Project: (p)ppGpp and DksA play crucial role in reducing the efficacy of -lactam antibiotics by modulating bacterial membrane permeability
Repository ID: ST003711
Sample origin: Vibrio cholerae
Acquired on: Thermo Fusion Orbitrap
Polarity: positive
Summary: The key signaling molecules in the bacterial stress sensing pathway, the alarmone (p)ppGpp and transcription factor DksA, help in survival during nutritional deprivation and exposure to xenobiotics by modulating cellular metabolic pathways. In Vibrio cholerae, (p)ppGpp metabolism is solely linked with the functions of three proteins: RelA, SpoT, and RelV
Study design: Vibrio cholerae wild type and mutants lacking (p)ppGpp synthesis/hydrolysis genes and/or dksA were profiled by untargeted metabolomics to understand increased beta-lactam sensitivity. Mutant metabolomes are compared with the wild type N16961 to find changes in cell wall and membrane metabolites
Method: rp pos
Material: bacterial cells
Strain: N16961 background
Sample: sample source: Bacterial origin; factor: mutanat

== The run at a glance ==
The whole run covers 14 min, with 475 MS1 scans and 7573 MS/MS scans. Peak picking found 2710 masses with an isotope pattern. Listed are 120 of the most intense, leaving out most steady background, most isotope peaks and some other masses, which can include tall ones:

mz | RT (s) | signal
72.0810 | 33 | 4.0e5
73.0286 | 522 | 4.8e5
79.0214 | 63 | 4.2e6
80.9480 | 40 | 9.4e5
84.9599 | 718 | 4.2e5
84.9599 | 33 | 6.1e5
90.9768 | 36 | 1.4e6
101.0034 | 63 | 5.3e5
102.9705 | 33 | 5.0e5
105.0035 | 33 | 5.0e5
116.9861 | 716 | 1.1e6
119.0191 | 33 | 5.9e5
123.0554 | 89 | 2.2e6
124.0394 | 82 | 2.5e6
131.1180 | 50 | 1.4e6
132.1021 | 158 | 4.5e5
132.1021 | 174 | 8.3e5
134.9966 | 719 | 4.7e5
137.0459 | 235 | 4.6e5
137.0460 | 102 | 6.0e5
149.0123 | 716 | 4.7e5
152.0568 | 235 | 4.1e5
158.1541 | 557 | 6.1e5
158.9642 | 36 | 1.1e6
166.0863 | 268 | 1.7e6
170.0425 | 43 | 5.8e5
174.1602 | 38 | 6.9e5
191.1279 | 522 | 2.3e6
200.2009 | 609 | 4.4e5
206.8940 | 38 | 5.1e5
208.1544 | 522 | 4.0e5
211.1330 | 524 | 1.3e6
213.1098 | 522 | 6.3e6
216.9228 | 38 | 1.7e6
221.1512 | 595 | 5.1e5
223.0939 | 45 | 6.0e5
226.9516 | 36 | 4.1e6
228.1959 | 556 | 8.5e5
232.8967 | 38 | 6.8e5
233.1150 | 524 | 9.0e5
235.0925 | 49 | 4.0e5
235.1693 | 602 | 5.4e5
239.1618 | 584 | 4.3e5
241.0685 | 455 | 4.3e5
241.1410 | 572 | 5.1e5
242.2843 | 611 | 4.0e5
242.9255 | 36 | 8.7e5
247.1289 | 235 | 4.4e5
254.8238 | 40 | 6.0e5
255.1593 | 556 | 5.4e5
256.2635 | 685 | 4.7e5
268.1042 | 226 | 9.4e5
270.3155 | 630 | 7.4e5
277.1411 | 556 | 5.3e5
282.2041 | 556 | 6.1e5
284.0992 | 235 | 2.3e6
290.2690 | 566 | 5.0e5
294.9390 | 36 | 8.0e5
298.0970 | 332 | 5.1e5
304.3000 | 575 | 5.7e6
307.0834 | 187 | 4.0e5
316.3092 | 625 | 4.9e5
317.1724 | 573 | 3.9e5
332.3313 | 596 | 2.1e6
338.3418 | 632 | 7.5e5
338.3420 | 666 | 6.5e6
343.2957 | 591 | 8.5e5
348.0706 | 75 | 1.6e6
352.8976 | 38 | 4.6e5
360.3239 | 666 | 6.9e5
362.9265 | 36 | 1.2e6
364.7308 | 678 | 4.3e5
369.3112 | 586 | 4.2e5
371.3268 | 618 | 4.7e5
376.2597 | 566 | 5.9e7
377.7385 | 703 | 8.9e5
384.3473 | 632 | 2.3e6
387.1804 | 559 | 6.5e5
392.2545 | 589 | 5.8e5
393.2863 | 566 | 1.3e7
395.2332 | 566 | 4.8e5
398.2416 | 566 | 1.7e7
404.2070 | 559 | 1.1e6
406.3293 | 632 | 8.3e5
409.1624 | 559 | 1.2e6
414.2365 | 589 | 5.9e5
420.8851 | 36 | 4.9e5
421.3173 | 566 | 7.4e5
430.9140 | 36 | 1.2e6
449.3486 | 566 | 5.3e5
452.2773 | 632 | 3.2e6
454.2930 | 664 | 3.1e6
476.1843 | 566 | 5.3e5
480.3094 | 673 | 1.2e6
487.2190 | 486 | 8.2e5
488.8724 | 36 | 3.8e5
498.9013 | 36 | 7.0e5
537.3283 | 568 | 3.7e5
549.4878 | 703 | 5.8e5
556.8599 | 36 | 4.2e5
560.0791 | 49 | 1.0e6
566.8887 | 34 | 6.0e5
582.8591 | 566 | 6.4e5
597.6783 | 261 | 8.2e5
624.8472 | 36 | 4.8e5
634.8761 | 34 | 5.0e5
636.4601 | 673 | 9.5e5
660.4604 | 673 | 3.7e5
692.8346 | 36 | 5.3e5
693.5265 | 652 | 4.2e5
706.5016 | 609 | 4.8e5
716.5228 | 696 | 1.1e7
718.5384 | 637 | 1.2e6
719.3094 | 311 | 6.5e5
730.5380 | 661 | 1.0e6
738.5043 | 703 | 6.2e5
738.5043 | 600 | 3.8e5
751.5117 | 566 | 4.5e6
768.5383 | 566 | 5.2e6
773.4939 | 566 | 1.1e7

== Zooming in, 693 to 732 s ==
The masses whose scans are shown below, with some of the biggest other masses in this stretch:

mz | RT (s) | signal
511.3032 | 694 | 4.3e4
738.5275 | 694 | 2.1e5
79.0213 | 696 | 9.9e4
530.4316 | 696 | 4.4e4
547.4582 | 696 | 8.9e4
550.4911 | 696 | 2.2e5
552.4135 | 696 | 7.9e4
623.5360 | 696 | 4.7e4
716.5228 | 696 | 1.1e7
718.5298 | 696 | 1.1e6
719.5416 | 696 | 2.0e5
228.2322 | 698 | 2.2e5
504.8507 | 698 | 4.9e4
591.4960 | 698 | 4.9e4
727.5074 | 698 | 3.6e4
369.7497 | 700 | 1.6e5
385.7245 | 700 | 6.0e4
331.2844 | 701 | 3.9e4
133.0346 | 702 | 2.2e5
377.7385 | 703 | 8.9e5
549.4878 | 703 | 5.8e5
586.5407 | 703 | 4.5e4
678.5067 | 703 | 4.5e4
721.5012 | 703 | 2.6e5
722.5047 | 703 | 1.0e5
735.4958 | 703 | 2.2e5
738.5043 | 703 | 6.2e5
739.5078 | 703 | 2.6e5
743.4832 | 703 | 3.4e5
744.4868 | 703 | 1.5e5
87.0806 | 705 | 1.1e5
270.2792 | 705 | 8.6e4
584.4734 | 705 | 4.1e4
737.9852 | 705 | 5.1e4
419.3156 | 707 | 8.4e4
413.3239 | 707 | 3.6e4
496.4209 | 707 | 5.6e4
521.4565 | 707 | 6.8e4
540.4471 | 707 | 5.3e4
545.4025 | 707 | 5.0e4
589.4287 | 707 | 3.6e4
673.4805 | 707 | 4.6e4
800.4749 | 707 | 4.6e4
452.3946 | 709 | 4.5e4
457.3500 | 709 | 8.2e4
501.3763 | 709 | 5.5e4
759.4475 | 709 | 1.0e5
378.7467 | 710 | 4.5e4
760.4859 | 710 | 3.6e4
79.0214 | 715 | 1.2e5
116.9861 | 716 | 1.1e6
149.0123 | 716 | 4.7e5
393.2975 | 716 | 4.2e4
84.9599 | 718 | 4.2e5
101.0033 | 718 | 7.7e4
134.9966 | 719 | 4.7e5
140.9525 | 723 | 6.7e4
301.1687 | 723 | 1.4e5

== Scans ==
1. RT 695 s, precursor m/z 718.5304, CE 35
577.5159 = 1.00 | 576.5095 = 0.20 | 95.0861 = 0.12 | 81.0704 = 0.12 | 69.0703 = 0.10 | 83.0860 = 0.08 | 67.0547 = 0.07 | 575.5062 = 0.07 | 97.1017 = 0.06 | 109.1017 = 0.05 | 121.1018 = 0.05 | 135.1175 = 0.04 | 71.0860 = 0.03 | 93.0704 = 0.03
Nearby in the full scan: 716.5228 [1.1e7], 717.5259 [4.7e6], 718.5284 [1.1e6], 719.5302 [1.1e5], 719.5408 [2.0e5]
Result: By mass alone: 121.1018 C9H13+, 109.1017 C8H13+, 97.1017 C7H13+, 95.0861 C7H11+, 83.0860 C6H11+, 81.0704 C6H9+, 69.0703 C5H9+, 67.0547 C5H7+.

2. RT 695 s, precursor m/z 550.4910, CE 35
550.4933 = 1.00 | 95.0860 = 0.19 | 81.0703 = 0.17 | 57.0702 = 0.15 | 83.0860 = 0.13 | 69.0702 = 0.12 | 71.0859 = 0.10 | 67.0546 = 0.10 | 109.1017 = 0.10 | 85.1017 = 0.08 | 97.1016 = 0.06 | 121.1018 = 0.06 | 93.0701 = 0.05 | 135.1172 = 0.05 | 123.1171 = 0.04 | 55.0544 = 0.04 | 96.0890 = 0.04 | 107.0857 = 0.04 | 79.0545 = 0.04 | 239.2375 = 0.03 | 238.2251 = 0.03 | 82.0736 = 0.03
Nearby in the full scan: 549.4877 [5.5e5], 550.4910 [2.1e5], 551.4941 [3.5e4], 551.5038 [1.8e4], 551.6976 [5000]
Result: Tentative composition C35H65O4+.

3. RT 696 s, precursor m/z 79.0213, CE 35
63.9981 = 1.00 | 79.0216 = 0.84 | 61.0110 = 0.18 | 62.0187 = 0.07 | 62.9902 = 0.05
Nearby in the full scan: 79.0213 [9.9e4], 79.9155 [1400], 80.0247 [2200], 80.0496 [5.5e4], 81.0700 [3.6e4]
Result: Dimethyl sulfoxide, C[S+](C)[O-]; C2H6OS, [M+H]+. No standard was run. Confidence 0.90.
Fragment ions: 79.0216 C2H7OS+ precursor | 62.9902 CH3OS+ (CH4 lost) | 61.0110 C2H5S+ (H2O lost)
Possible structures for C2H6OS [M+H]+ (probability): 0.90 Dimethyl sulfoxide, C[S+](C)[O-] | 0.10 something else

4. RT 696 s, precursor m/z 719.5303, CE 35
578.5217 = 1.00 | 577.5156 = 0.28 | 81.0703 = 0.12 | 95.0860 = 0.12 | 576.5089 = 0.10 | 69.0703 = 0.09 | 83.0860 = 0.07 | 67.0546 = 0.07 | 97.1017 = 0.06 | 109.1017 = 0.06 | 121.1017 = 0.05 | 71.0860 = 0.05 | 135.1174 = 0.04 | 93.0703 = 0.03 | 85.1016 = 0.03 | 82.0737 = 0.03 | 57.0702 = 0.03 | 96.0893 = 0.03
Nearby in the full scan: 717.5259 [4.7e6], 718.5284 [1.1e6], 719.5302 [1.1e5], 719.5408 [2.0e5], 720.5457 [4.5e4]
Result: By mass alone: 121.1017 C9H13+, 109.1017 C8H13+, 97.1017 C7H13+, 95.0860 C7H11+, 83.0860 C6H11+, 81.0703 C6H9+, 69.0703 C5H9+, 67.0546 C5H7+. The spectrum may be mixed.

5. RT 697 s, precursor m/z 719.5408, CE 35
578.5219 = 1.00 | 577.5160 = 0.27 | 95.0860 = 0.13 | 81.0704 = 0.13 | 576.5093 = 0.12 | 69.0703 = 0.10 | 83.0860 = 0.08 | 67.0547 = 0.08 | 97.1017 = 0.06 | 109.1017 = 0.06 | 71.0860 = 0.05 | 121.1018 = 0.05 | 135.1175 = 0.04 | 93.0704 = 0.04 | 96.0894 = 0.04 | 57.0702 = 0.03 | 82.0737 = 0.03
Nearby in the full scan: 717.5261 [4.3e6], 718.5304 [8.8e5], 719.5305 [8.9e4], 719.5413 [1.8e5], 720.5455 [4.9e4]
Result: Tentative composition C39H77NO8P+. What was isolated is the M+1 isotope of that ion. Confidence 0.67.

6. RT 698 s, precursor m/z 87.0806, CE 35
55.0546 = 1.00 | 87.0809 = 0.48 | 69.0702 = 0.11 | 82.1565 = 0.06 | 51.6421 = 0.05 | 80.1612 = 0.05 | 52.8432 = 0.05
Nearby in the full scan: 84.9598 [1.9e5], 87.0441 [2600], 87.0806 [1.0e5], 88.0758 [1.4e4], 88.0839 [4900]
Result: C5H11O+; most likely C5H10O as [M+H]+. No structure assigned. Confidence 1.00. Likely class: Organooxygen compounds.
Fragment ions: 87.0809 C5H11O+ precursor | 69.0702 C5H9+ (H2O lost) | 55.0546 C4H7+ (CH4O lost)
Possible structures for C5H10O [M+H]+ (probability): 0.06 Pentanal, CCCCC=O | 0.05 2-Pentanone, CCCC(C)=O | 0.05 Isovaleraldehyde, CC(C)CC=O | 0.84 something else

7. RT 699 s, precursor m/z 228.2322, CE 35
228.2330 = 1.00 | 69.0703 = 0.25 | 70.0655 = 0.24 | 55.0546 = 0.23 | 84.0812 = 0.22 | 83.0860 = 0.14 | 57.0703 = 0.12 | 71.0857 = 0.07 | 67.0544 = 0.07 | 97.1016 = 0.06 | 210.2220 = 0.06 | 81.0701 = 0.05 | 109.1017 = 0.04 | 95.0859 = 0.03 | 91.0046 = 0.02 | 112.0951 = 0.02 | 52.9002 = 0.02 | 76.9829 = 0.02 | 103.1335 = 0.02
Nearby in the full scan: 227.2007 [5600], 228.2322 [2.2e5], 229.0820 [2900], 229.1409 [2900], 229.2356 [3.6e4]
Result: C14H30NO+; most likely C14H29NO as [M+H]+. No structure assigned. Confidence 0.86.
Fragment ions: 228.2330 C14H30NO+ precursor | 210.2220 C14H28N+ (H2O lost) | 109.1017 C8H13+ | 97.1016 C7H13+ | 95.0859 C7H11+ | 84.0812 C5H10N+ | 83.0860 C6H11+ | 81.0701 C6H9+ | 71.0857 C5H11+ | 70.0655 C4H8N+ | 69.0703 C5H9+ | 67.0544 C5H7+ | 57.0703 C4H9+ | 55.0546 C4H7+

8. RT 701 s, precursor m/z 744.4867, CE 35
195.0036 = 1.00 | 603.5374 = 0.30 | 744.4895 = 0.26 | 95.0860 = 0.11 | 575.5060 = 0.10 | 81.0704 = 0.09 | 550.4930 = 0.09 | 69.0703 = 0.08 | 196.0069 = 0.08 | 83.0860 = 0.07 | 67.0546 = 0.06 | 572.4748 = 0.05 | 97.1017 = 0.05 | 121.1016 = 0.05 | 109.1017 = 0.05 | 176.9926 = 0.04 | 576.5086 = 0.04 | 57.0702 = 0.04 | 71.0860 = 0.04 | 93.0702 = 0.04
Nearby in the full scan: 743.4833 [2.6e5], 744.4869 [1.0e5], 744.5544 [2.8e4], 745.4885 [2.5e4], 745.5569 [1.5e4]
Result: Tentative composition C38H73NaO10P+.

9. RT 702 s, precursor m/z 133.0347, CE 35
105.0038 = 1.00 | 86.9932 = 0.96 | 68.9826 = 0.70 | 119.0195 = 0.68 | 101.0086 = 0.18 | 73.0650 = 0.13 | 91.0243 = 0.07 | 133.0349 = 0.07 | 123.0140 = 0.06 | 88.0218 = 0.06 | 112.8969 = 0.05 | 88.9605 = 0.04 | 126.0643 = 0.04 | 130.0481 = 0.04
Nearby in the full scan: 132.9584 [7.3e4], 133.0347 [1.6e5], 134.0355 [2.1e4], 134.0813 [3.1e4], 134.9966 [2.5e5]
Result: Likely magnesium adduct ion: MgC3H9O4+. Confidence 0.97.

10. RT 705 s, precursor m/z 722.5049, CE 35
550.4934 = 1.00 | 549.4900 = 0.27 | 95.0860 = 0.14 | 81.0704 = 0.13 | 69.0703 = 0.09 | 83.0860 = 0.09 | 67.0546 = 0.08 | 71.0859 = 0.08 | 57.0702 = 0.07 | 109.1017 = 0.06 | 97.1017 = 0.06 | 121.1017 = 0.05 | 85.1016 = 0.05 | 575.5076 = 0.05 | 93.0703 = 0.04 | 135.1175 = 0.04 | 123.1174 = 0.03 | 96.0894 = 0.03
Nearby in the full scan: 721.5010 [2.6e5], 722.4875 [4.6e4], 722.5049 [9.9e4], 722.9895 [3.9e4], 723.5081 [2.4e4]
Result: Ion formula C38H74O10P+; adduct and structure open. What was isolated is the M+1 isotope of that ion.

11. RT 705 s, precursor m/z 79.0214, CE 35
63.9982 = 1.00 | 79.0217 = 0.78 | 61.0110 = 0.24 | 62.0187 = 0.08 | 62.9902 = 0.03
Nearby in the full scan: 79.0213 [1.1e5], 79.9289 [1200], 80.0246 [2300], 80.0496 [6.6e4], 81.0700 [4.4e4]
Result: Dimethyl sulfoxide, C[S+](C)[O-]; C2H6OS, [M+H]+. No standard was run. Confidence 0.90.
Fragment ions: 79.0217 C2H7OS+ precursor | 61.0110 C2H5S+ (H2O lost)
Possible structures for C2H6OS [M+H]+ (probability): 0.90 Dimethyl sulfoxide, C[S+](C)[O-] | 0.10 something else

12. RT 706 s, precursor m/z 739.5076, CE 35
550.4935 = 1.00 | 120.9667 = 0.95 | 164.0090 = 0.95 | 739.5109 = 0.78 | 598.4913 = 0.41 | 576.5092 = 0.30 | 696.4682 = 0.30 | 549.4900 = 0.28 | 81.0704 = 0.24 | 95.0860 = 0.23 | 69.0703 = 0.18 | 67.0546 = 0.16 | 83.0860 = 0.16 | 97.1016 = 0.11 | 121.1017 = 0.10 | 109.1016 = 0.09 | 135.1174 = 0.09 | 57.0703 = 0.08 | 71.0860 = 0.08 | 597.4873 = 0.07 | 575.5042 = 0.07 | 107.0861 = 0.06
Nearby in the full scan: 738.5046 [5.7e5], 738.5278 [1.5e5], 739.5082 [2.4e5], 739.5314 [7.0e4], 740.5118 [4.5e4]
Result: Ion formula C39H74NNaO8P+; adduct and structure open. What was isolated is the M+1 isotope of that ion.

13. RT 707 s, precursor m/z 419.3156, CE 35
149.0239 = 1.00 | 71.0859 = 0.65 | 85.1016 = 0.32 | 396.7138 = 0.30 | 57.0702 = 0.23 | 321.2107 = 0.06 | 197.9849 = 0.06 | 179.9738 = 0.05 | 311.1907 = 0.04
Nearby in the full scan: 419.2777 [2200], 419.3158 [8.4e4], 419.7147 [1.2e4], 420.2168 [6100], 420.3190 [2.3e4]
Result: Tentative formulas, best first: C26H43O4+ 0.82. The first would be C26H42O4 as [M+H]+. Under C26H43O4+: peaks explained: 149.0239 C8H5O3+, 85.1016 C6H13+, 71.0859 C5H11+, 57.0702 C4H9+. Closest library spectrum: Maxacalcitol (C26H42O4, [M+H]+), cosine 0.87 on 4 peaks; too weak to name it.

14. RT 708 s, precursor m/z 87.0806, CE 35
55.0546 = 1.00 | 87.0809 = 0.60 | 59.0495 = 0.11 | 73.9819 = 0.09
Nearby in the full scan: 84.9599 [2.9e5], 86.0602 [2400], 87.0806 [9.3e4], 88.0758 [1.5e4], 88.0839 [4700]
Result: C5H11O+; most likely C5H10O as [M+H]+. No structure assigned. Confidence 0.72.
Fragment ions: 87.0809 C5H11O+ precursor | 59.0495 C3H7O+ (C2H4 lost) | 55.0546 C4H7+ (CH4O lost)
Possible structures for C5H10O [M+H]+ (probability): 0.31 Isovaleraldehyde, CC(C)CC=O | 0.14 2-Pentanone, CCCC(C)=O | 0.12 3-Pentanone, CCC(=O)CC | 0.43 something else

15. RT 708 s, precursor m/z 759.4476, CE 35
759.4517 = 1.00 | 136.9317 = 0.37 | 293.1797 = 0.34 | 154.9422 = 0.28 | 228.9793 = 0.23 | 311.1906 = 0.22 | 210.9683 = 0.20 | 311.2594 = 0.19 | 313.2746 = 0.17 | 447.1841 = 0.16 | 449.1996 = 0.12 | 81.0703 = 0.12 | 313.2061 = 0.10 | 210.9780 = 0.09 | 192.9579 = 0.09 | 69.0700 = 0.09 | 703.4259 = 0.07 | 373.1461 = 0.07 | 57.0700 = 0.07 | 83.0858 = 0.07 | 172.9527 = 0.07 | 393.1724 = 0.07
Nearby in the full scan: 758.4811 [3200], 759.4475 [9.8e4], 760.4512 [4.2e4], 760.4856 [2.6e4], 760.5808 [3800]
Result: By mass alone: 83.0858 C6H11+, 81.0703 C6H9+, 69.0700 C5H9+, 57.0700 C4H9+.

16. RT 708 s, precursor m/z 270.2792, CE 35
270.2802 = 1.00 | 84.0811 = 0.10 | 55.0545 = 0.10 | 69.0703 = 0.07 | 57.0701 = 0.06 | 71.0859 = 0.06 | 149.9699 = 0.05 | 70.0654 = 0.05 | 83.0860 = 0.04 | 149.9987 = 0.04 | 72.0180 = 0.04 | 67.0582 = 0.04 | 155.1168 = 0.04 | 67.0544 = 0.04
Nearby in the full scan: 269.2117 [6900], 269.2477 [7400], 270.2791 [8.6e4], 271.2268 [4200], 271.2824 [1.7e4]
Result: Ion formula C17H36NO+; adduct and structure open. Confidence 1.00.
Fragment ions: 270.2802 C17H36NO+ precursor | 84.0811 C5H10N+ | 83.0860 C6H11+ | 71.0859 C5H11+ | 70.0654 C4H8N+ | 69.0703 C5H9+ | 67.0544 C5H7+ | 57.0701 C4H9+ | 55.0545 C4H7+

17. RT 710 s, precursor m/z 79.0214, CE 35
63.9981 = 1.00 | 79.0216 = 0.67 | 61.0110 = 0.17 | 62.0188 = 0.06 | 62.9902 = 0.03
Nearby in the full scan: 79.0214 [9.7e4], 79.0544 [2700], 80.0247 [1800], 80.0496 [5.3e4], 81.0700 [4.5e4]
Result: Likely Dimethyl sulfoxide, C[S+](C)[O-] or a close isomer (C2H6OS, [M+H]+). Confidence 0.78.
Fragment ions: 79.0216 C2H7OS+ precursor | 61.0110 C2H5S+ (H2O lost)
Possible structures for C2H6OS [M+H]+ (probability): 0.39 Dimethyl sulfoxide, C[S+](C)[O-] | 0.61 something else

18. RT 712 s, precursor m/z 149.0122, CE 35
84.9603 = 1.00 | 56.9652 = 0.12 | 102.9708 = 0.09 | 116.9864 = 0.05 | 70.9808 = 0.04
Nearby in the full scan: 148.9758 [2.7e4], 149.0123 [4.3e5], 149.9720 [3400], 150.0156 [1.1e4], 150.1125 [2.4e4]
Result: Likely calcium adduct ion: CaC3H9O4+. Confidence 0.96.

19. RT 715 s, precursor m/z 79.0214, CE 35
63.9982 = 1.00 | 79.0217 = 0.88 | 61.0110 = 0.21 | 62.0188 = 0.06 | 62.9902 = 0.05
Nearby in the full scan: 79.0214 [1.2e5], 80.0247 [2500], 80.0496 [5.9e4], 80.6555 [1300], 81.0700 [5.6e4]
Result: Dimethyl sulfoxide, C[S+](C)[O-]; C2H6OS, [M+H]+. No standard was run. Confidence 0.90.
Fragment ions: 79.0217 C2H7OS+ precursor | 62.9902 CH3OS+ (CH4 lost) | 61.0110 C2H5S+ (H2O lost)
Possible structures for C2H6OS [M+H]+ (probability): 0.90 Dimethyl sulfoxide, C[S+](C)[O-] | 0.10 something else

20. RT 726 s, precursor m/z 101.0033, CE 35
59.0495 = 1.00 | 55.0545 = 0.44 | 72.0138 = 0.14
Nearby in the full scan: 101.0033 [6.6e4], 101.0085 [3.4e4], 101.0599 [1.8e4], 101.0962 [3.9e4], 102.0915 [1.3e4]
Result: Ion formula C2H6NaOS+; adduct and structure open. This ion alone may not settle the call. Some main peaks are unassigned, so the spectrum may be mixed. The spectrum may be mixed.

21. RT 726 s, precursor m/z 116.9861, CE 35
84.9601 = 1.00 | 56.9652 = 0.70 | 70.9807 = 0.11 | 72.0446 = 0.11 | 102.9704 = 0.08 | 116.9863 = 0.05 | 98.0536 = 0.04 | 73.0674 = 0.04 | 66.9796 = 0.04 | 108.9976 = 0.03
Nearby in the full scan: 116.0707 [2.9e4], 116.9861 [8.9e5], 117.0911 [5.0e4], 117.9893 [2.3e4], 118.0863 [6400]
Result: Reads as inorganic or metal-containing ion. Confidence 0.80.

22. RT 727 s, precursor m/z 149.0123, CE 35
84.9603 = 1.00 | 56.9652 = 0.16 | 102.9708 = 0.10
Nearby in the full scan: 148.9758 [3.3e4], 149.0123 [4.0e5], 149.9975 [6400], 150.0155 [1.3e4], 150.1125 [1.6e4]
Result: Likely calcium adduct ion: CaC3H9O4+. Confidence 0.96.

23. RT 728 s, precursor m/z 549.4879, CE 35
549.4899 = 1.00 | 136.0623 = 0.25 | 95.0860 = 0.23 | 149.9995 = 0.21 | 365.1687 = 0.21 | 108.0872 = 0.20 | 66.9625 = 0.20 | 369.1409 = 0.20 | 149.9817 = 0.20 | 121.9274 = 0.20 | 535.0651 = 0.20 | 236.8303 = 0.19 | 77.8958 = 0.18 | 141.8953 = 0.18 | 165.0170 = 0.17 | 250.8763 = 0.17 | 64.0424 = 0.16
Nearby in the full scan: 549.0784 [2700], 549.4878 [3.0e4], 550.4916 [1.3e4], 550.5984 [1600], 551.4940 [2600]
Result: Tentative composition C35H65O4+. A better scan would help confirm this. Some main peaks are unassigned, so the spectrum may be mixed.

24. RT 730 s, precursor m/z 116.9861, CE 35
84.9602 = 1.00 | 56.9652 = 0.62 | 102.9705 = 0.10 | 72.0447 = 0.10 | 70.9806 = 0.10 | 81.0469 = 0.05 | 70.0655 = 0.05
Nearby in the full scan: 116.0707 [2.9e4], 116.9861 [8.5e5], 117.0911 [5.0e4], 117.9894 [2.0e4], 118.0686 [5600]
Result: Reads as inorganic or metal-containing ion. Confidence 0.80.

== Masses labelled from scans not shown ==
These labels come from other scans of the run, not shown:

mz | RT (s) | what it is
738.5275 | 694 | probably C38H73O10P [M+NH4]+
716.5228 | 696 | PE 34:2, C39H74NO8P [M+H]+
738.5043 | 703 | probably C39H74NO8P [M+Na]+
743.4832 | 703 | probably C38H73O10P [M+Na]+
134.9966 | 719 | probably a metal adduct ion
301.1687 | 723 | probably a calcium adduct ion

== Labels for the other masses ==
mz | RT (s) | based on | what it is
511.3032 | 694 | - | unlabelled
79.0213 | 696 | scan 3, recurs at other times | Dimethyl sulfoxide, C2H6OS [M+H]+, usually a lab contaminant (perhaps background, or a peak's tail)
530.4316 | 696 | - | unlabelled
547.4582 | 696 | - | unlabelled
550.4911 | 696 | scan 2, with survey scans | probably an isotope peak of 549.4878
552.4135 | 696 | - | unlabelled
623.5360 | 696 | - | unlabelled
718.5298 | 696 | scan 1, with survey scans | probably an isotope peak of 716.5228
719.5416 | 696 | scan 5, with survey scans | probably an isotope peak of 716.5228
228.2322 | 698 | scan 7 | probably C14H29NO [M+H]+
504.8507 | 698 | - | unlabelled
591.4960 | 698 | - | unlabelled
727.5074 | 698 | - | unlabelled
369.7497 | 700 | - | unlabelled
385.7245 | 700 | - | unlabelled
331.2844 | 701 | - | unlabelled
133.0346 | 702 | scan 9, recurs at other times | probably a magnesium adduct ion (perhaps background, or a peak's tail)
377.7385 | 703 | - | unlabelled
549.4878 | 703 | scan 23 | tentatively C35H65O4+ (the spectrum may be mixed)
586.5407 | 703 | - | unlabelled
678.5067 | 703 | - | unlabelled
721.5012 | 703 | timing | probably [M+H]+ of the molecule that gives 743.4832 (C38H73O10P)
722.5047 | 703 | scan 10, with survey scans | probably an isotope peak of 721.5012
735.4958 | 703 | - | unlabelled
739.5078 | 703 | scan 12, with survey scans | probably an isotope peak of 738.5043
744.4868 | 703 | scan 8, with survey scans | probably an isotope peak of 743.4832
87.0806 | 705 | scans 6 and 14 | probably C5H10O [M+H]+
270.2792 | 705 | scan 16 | C17H36NO+
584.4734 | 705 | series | likely an ethoxylated polymer, in a series 44.026 Da apart in neutral mass
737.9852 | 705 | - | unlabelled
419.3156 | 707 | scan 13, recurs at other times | unlabelled (perhaps background, or a peak's tail)
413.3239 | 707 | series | likely an ethoxylated polymer, in a series 44.026 Da apart in neutral mass
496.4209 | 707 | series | likely an ethoxylated polymer, in a series 44.026 Da apart in neutral mass
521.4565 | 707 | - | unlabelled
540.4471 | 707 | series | likely an ethoxylated polymer, in a series 44.026 Da apart in neutral mass
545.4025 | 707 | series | likely an ethoxylated polymer, in a series 44.026 Da apart in neutral mass
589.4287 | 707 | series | likely an ethoxylated polymer, in a series 44.026 Da apart in neutral mass
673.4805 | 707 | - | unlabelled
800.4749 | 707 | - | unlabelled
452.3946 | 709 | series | likely an ethoxylated polymer, in a series 44.026 Da apart in neutral mass
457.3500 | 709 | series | likely an ethoxylated polymer, in a series 44.026 Da apart in neutral mass
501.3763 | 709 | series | likely an ethoxylated polymer, in a series 44.026 Da apart in neutral mass
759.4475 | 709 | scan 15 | unlabelled
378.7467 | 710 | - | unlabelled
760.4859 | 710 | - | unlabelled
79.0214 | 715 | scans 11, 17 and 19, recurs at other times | Dimethyl sulfoxide, C2H6OS [M+H]+, usually a lab contaminant (perhaps background, or a peak's tail)
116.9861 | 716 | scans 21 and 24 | probably an inorganic or metal-containing ion
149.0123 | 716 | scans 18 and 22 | probably a calcium adduct ion
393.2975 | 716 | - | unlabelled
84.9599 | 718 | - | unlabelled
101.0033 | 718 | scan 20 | probably C2H6NaOS+ (the spectrum may be mixed)
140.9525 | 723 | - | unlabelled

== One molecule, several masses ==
- At 703 s, 2 masses probably come from one molecule, C38H73O10P: 743.4832 [M+Na]+ and 721.5012 [M+H]+.